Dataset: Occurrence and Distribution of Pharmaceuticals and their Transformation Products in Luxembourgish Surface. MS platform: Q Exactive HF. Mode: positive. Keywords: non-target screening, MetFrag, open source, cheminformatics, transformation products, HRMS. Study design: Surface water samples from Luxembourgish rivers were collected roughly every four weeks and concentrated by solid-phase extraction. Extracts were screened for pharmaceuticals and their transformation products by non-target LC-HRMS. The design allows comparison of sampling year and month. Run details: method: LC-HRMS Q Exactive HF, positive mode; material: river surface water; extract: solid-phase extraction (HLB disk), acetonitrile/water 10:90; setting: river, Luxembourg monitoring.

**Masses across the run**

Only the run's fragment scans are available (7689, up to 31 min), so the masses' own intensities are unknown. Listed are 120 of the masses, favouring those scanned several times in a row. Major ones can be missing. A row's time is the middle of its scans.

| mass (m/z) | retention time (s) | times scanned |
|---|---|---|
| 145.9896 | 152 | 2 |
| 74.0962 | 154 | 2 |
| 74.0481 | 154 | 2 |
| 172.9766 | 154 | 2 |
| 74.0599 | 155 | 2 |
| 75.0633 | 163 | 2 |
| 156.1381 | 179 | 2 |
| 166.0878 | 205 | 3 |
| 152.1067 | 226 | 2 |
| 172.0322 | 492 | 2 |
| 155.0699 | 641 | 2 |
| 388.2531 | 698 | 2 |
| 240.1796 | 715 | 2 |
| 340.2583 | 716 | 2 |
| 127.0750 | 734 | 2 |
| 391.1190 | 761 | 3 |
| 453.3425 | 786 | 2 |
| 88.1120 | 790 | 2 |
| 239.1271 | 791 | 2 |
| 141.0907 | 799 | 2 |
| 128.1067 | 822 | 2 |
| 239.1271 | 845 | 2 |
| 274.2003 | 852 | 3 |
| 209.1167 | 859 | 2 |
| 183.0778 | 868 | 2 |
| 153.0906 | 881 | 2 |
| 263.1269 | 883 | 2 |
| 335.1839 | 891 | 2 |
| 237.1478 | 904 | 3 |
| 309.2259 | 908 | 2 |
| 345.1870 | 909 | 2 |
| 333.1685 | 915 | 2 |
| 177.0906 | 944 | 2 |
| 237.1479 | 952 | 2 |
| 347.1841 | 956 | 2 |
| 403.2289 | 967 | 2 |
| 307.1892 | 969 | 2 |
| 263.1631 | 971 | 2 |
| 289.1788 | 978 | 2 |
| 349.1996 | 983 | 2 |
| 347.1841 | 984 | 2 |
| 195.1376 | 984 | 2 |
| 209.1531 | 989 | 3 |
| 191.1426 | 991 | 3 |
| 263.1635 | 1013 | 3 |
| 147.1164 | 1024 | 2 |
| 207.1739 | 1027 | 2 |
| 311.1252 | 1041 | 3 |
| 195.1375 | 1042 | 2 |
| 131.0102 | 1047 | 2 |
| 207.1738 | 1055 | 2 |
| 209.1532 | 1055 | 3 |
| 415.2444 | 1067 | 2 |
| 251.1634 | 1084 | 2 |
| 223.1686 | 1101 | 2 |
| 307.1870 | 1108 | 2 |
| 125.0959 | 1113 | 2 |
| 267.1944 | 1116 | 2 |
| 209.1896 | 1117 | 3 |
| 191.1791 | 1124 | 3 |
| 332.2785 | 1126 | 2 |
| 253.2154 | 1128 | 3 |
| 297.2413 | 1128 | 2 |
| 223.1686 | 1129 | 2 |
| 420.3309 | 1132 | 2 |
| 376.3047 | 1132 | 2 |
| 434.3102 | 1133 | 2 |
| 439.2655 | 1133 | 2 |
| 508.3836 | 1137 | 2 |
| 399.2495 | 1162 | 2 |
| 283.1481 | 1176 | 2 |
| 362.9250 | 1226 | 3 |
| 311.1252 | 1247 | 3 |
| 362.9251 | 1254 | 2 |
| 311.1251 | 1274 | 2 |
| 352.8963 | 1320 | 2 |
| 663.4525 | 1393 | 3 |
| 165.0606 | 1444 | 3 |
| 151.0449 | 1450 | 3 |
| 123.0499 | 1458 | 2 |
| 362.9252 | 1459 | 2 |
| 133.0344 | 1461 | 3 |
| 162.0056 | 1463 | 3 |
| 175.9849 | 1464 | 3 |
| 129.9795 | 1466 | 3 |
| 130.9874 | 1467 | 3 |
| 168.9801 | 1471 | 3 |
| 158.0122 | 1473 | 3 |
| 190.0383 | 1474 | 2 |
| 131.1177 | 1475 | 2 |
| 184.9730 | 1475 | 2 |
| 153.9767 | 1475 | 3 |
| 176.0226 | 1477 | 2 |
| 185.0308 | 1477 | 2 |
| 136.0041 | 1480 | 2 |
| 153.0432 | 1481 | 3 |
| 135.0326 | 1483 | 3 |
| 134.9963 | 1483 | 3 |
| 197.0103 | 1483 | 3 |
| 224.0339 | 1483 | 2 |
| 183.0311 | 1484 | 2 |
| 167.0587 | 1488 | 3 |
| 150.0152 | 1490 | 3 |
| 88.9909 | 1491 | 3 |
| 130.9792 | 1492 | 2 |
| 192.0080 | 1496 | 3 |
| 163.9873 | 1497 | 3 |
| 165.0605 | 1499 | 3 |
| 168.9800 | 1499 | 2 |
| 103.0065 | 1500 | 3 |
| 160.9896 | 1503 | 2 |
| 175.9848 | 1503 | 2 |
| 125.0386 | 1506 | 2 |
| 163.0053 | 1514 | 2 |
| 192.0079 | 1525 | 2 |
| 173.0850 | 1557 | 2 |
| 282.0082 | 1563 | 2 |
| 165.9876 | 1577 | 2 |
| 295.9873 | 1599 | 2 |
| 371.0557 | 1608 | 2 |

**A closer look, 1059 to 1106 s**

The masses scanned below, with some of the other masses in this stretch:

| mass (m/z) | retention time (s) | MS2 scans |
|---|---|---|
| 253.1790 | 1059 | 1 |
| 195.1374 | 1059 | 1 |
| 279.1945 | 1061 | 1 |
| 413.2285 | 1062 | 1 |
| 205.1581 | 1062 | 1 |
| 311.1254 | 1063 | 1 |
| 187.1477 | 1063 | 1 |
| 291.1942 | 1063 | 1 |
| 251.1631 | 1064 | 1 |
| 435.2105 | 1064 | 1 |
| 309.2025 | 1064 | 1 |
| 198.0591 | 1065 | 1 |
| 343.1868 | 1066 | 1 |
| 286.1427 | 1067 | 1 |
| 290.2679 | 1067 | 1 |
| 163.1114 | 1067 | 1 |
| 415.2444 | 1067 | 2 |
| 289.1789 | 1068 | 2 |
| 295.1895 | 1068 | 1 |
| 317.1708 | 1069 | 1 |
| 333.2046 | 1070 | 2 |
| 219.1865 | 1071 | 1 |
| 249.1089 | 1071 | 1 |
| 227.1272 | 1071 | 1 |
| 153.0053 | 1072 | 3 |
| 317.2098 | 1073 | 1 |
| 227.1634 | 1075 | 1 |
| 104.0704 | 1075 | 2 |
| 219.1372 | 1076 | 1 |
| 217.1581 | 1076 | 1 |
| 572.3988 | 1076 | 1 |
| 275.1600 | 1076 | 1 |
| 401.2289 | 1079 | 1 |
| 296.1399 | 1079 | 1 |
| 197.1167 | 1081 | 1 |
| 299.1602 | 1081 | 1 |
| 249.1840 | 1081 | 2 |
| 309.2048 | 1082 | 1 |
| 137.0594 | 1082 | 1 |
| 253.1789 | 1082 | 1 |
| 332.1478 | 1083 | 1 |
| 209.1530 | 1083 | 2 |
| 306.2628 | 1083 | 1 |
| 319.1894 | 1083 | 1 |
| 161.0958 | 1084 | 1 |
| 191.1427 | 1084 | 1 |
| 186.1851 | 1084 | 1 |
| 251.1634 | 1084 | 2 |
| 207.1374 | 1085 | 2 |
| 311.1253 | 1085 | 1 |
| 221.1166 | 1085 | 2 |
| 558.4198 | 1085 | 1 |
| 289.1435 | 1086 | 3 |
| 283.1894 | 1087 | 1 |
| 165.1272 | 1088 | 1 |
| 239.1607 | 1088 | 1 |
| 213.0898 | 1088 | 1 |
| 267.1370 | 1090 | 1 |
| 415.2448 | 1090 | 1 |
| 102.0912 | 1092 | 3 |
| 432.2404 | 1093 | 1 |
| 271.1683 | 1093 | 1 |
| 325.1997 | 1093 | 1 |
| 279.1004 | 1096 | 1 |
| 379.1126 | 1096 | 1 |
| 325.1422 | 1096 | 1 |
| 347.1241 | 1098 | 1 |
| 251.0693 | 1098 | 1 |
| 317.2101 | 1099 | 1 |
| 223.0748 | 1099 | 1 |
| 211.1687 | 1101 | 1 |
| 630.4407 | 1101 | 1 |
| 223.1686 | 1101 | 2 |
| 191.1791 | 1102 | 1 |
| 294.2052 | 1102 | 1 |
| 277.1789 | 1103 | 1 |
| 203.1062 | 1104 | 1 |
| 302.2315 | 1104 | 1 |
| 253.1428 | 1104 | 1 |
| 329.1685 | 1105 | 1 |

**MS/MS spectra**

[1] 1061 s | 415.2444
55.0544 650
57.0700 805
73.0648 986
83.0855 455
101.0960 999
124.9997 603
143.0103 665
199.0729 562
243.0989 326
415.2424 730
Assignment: Fragment formulas: 101.0960 C6H13O+, 73.0648 C4H9O+. [M+H]+ of C18H39O8P; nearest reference CCCCOCCOP(=O)(OCCOCCCC)OCCOCCC(C)O, or a close isomer.

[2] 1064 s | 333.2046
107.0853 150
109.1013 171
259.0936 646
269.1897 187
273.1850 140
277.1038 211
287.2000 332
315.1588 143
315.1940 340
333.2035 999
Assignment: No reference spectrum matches. Formula: undetermined. Mass differences fit H2O to 315.1940, CH2O2 to 287.2000, CH2O2 + H2O to 269.1897. Fragments with one fitting formula: 109.1013 C8H13+, 107.0853 C8H11+.

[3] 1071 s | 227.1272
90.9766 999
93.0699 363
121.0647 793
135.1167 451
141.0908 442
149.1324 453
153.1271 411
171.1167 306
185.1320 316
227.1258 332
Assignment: Ion formula C12H19O4+; adduct and structure open. This scan alone may not settle the call. Estimated probability 0.91.

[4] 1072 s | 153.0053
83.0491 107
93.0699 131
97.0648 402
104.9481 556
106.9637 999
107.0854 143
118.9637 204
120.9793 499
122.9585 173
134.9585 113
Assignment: Reads as inorganic or metal-containing ion. This scan alone may not settle the call. Estimated probability 0.78.

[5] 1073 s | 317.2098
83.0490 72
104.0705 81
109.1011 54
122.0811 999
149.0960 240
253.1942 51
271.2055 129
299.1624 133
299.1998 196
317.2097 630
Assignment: Tentative composition C20H29O3+.

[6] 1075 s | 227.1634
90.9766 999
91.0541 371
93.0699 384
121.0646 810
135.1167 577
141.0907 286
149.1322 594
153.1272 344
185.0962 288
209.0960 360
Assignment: C13H23O3+; most likely C13H22O3 as [M+H]+. No structure assigned. Estimated probability 0.85.
Structure candidates for C13H22O3 [M+H]+, most likely first: Methyl dihydrojasmonate, CCCCCC1C(=O)CCC1CC(=O)OC, p=0.13; something else, p=0.87

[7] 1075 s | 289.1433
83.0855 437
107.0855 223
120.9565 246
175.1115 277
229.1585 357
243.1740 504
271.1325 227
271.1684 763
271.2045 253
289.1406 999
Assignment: Tentative composition C17H21O4+. This scan alone may not settle the call. Estimated probability 0.85.

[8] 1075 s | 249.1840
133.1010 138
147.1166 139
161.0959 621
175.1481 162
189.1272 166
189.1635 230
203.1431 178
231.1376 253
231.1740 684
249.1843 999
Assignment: Assigned product ions: 231.1740 C16H23O+, 161.0959 C11H13O+. C16H25O2+; most likely C16H24O2 as [M+H]+. No structure assigned. Estimated probability 0.77.

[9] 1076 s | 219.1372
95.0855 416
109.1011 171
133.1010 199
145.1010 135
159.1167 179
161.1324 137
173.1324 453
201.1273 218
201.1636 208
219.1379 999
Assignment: Peaks explained: 173.1324 C13H17+, 95.0855 C7H11+. Ion formula C14H19O2+; adduct and structure open. Estimated probability 1.00.

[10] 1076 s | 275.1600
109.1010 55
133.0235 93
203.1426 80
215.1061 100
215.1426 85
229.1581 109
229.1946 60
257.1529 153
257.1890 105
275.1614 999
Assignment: Tentative composition C15H24NaO3+. This ion alone may not settle the call. Estimated probability 0.70.

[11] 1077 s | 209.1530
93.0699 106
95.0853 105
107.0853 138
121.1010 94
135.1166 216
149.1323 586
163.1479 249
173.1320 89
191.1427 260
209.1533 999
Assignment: Assigned ions: 191.1427 C13H19O+, 163.1479 C12H19+, 149.1323 C11H17+. Ion formula C13H21O2+; adduct and structure open. Estimated probability 1.00.

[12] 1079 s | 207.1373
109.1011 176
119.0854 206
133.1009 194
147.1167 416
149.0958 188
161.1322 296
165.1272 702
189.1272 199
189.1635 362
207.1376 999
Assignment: Assigned product ions: 165.1272 C11H17O+, 147.1167 C11H15+. Ion formula C13H19O2+; adduct and structure open. Estimated probability 0.99.

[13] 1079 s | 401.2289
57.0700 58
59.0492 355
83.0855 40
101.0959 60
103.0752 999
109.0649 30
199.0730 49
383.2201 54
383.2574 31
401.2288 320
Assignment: Tentative composition C17H38O8P+. Estimated probability 0.51.

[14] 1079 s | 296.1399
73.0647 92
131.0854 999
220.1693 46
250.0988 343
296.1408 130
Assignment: Assigned ions: 250.0988 C14H17ClNO+, 131.0854 C10H11+, 73.0647 C4H9O+. Putatively Pethoxamid (C16H22ClNO2, [M+H]+): c1ccccc1C(=C(C)C)N(CCOCC)C(=O)CCl. (Benzene and substituted derivatives)

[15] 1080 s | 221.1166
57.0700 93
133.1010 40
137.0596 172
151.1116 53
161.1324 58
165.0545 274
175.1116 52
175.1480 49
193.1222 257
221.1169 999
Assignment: Peaks explained: 193.1222 C12H17O2+, 175.1116 C12H15O+, 165.0545 C9H9O3+, 151.1116 C10H15O+, 137.0596 C8H9O2+, 57.0700 C4H9+. Ion formula C13H17O3+; adduct and structure open. Estimated probability 1.00.

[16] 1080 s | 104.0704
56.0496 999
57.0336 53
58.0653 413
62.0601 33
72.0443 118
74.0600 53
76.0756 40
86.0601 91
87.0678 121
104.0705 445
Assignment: Assigned product ions: 58.0653 C3H8N+, 56.0496 C3H6N+. Ion formula C4H10NO2+; adduct and structure open. Estimated probability 1.00.

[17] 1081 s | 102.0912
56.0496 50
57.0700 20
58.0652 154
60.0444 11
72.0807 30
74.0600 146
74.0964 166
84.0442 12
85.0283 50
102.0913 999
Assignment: Fragment formulas: 74.0964 C4H12N+, 58.0652 C3H8N+. Ion formula C5H12NO+; adduct and structure open. Estimated probability 1.00.

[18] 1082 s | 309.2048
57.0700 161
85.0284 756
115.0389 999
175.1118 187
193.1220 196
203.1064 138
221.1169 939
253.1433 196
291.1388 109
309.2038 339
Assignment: Ion formula C18H29O4+; adduct and structure open. Estimated probability 0.99.

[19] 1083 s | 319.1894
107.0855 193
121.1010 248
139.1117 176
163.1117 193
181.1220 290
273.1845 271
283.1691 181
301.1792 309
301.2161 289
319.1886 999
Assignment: Peaks explained: 301.1792 C19H25O3+, 273.1845 C18H25O2+, 181.1220 C11H17O2+, 163.1117 C11H15O+, 121.1010 C9H13+, 107.0855 C8H11+. Ion formula C19H27O4+; adduct and structure open. Estimated probability 0.99.

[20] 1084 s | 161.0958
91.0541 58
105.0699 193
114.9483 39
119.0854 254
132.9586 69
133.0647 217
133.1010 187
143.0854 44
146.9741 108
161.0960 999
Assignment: Peaks explained: 133.1010 C10H13+, 133.0647 C9H9O+, 119.0854 C9H11+, 105.0699 C8H9+. Ion formula C11H13O+; adduct and structure open. Estimated probability 0.99.

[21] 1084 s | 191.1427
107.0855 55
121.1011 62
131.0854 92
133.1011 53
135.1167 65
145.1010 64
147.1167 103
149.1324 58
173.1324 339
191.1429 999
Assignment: Assigned ions: 173.1324 C13H17+, 147.1167 C11H15+. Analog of b-Caryophyllene oxide (C=C1CCC2OC2(C)CCC2C1CC2(C)C); mass difference -30.0470, -C2H6. 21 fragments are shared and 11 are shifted. Formula C13H18O, [M+H]+. The formula is firmer than the structure.

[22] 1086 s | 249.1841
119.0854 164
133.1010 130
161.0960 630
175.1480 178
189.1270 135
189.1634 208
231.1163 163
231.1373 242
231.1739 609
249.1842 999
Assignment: Peaks explained: 231.1739 C16H23O+, 189.1634 C14H21+, 175.1480 C13H19+, 161.0960 C11H13O+. Ion formula C16H25O2+; adduct and structure open. Estimated probability 1.00.

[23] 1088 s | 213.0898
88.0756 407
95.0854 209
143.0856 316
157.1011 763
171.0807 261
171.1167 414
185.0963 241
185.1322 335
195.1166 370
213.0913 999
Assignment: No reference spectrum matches. Formula: undetermined. Fragments with one fitting formula: 157.1011 C12H13+, 143.0856 C11H11+, 95.0854 C7H11+, 88.0756 C4H10NO+.

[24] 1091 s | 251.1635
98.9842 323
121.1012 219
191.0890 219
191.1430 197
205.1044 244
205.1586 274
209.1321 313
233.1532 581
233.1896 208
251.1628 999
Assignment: Fragment formulas: 233.1532 C15H21O2+, 205.1586 C14H21O+, 191.1430 C13H19O+, 121.1012 C9H13+. Ion formula C15H23O3+; adduct and structure open. Estimated probability 1.00.

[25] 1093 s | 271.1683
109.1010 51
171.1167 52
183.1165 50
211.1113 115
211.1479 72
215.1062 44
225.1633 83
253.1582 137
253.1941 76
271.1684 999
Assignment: Assigned ions: 253.1582 C18H21O+, 225.1633 C17H21+, 211.1113 C15H15O+. Ion formula C18H23O2+; adduct and structure open. Estimated probability 0.99.

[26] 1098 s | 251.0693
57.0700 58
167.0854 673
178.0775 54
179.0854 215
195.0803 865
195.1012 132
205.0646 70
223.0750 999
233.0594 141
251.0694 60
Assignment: Peaks explained: 223.0750 C15H11O2+, 195.0803 C14H11O+. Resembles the [M+H]+ spectrum of 1-Hydroxyanthraquinone (O=C1c2ccccc2C(=O)c2c(O)cccc21, m/z 225.0546); the precursor differs by +C2H2. 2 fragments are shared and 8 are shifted. So [M+H]+ of C16H10O3. Treat the relationship as a lead only.

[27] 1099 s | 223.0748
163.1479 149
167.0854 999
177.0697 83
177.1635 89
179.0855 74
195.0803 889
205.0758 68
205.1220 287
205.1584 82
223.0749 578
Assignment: Peaks explained: 195.0803 C14H11O+, 167.0854 C13H11+. Ion formula C15H11O2+; adduct and structure open. Estimated probability 1.00.

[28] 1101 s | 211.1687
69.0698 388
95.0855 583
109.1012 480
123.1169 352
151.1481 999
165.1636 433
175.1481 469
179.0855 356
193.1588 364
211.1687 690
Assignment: Fragment formulas: 175.1481 C13H19+, 165.1636 C12H21+, 151.1481 C11H19+, 109.1012 C8H13+, 95.0855 C7H11+, 69.0698 C5H9+. Ion formula C13H23O2+; adduct and structure open. Estimated probability 1.00.

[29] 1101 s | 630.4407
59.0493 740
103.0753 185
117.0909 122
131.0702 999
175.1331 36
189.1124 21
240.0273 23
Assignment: Assigned ions: 131.0702 C6H11O3+, 103.0753 C5H11O2+, 59.0493 C3H7O+. C30H64NO12+; most likely C30H60O12 as [M+NH4]+. No structure assigned. Estimated probability 0.96.
Structure candidates for C30H60O12 [M+NH4]+, most likely first: CC(O)COC(C)COC(C)COC(C)COC(C)COC(C)COC(C)COC(C)COC(C)COC(C)C(=O)O (in silico), p=0.11; CC(O)COC(C)COC(C)COC(C)COC(C)COC(C)COC(C)COC(C)COC(C)COCCC(=O)O, p=0.04; something else, p=0.85

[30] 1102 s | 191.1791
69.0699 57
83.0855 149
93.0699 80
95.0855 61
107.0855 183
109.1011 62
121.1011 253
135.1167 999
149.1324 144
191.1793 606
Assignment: Peaks explained: 135.1167 C10H15+, 121.1011 C9H13+. Ion formula C14H23+; adduct and structure open. Estimated probability 1.00.

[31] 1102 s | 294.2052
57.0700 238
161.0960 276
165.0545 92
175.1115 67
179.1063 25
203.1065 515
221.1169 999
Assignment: Fragment formulas: 221.1169 C13H17O3+, 175.1115 C12H15O+, 165.0545 C9H9O3+, 161.0960 C11H13O+, 57.0700 C4H9+. Ion formula C17H28NO3+; adduct and structure open. Estimated probability 1.00. Class: Benzene and substituted derivatives.

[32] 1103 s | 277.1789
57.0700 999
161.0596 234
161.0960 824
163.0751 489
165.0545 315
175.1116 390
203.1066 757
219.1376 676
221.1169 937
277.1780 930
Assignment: Assigned ions: 221.1169 C13H17O3+, 203.1066 C13H15O2+, 161.0960 C11H13O+, 57.0700 C4H9+. Ion formula C17H25O3+; adduct and structure open. Estimated probability 0.99.

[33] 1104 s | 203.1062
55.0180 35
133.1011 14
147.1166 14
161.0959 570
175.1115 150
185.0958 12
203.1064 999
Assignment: Fragment formulas: 175.1115 C12H15O+, 161.0959 C11H13O+, 55.0180 C3H3O+. Ion formula C13H15O2+; adduct and structure open. Estimated probability 1.00.

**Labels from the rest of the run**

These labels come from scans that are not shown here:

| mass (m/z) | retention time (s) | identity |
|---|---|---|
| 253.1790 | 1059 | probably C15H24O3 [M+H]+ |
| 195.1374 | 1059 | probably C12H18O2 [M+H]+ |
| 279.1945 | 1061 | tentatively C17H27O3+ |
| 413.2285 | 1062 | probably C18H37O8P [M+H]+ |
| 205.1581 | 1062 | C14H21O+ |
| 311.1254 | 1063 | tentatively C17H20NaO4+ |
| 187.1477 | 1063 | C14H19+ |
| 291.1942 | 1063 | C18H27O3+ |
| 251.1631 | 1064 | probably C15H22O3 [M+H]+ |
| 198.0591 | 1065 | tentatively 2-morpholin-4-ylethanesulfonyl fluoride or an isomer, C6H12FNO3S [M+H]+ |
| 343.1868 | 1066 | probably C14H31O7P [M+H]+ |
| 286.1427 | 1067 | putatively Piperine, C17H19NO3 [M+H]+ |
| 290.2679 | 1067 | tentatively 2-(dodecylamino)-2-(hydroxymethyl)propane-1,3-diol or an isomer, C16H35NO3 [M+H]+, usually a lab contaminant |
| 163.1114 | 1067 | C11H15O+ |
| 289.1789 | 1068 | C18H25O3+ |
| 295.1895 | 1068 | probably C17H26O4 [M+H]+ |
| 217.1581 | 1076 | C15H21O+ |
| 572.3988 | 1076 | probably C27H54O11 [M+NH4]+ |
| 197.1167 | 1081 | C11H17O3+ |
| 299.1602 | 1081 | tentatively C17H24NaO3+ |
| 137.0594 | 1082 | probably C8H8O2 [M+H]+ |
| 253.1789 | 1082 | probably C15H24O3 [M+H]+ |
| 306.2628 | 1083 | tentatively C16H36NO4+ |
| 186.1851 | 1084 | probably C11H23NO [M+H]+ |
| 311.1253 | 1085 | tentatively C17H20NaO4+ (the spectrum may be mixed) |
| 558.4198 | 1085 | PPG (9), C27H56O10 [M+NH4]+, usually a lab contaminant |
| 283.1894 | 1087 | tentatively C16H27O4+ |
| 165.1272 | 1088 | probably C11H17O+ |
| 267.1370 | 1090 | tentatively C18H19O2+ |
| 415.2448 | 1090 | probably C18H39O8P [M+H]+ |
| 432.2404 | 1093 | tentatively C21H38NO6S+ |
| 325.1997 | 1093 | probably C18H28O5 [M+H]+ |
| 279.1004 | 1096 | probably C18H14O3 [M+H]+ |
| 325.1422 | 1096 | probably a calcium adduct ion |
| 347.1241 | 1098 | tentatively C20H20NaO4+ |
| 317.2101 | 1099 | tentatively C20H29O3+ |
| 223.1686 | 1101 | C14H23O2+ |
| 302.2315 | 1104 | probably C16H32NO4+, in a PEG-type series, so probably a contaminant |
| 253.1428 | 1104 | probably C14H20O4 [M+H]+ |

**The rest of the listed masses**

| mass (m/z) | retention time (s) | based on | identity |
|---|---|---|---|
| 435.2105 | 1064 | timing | probably [M+Na]+ of the molecule that gives 413.2285 (C18H37O8P) |
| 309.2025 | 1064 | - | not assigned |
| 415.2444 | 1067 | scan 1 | tentatively CCCCOCCOP(=O)(OCCOCCCC)OCCOCCC(C)O or an isomer, C18H39O8P [M+H]+, usually a lab contaminant |
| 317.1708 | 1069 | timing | probably [M+Na]+ of the molecule that gives 295.1895 (C17H26O4) |
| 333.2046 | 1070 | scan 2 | not assigned |
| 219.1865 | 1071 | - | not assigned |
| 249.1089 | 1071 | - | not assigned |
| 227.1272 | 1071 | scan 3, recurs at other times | probably C12H19O4+ (perhaps background, or a peak's tail) |
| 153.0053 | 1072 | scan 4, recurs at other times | probably an inorganic or metal-containing ion (perhaps background, or a peak's tail) |
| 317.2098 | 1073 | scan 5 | tentatively C20H29O3+ |
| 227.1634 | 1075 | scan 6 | probably C13H22O3 [M+H]+ |
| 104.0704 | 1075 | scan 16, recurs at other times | C4H10NO2+ (perhaps background, or a peak's tail) |
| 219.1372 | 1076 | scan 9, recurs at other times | C14H19O2+ (perhaps background, or a peak's tail) |
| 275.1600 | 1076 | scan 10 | tentatively C15H24NaO3+ |
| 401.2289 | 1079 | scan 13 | tentatively C17H38O8P+ |
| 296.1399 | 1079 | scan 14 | putatively Pethoxamid, C16H22ClNO2 [M+H]+ |
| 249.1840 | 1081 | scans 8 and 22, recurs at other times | probably C16H24O2 [M+H]+ (perhaps background, or a peak's tail) |
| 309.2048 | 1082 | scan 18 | C18H29O4+ |
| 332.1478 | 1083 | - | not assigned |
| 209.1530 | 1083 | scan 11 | C13H21O2+ |
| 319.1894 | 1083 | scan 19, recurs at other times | C19H27O4+ (perhaps background, or a peak's tail) |
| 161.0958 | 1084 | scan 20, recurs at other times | C11H13O+ (perhaps background, or a peak's tail) |
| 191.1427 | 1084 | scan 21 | probably C13H18O [M+H]+ |
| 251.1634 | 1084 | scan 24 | C15H23O3+ |
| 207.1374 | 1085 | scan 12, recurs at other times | C13H19O2+ (perhaps background, or a peak's tail) |
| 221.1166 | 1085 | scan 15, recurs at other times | C13H17O3+ (perhaps background, or a peak's tail) |
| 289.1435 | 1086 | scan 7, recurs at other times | tentatively C17H21O4+ (perhaps background, or a peak's tail) |
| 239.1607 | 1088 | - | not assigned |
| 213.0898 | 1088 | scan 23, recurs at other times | not assigned (perhaps background, or a peak's tail) |
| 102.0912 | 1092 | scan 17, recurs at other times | C5H12NO+ (perhaps background, or a peak's tail) |
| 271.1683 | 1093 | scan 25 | C18H23O2+ |
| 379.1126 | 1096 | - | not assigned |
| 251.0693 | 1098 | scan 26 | probably C16H10O3 [M+H]+ |
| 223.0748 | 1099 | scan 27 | C15H11O2+ |
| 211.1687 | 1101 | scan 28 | C13H23O2+ |
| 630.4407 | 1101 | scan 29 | probably C30H60O12 [M+NH4]+ |
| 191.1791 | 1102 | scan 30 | C14H23+ |
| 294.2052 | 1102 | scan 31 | C17H28NO3+ |
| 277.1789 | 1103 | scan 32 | C17H25O3+ |
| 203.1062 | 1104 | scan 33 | C13H15O2+ |
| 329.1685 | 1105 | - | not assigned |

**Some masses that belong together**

- At 1062 s, 2 masses probably come from one molecule, C18H37O8P: 413.2285 [M+H]+ and 435.2105 [M+Na]+.
- At 1068 s, 2 masses probably come from one molecule, C17H26O4: 295.1895 [M+H]+ and 317.1708 [M+Na]+.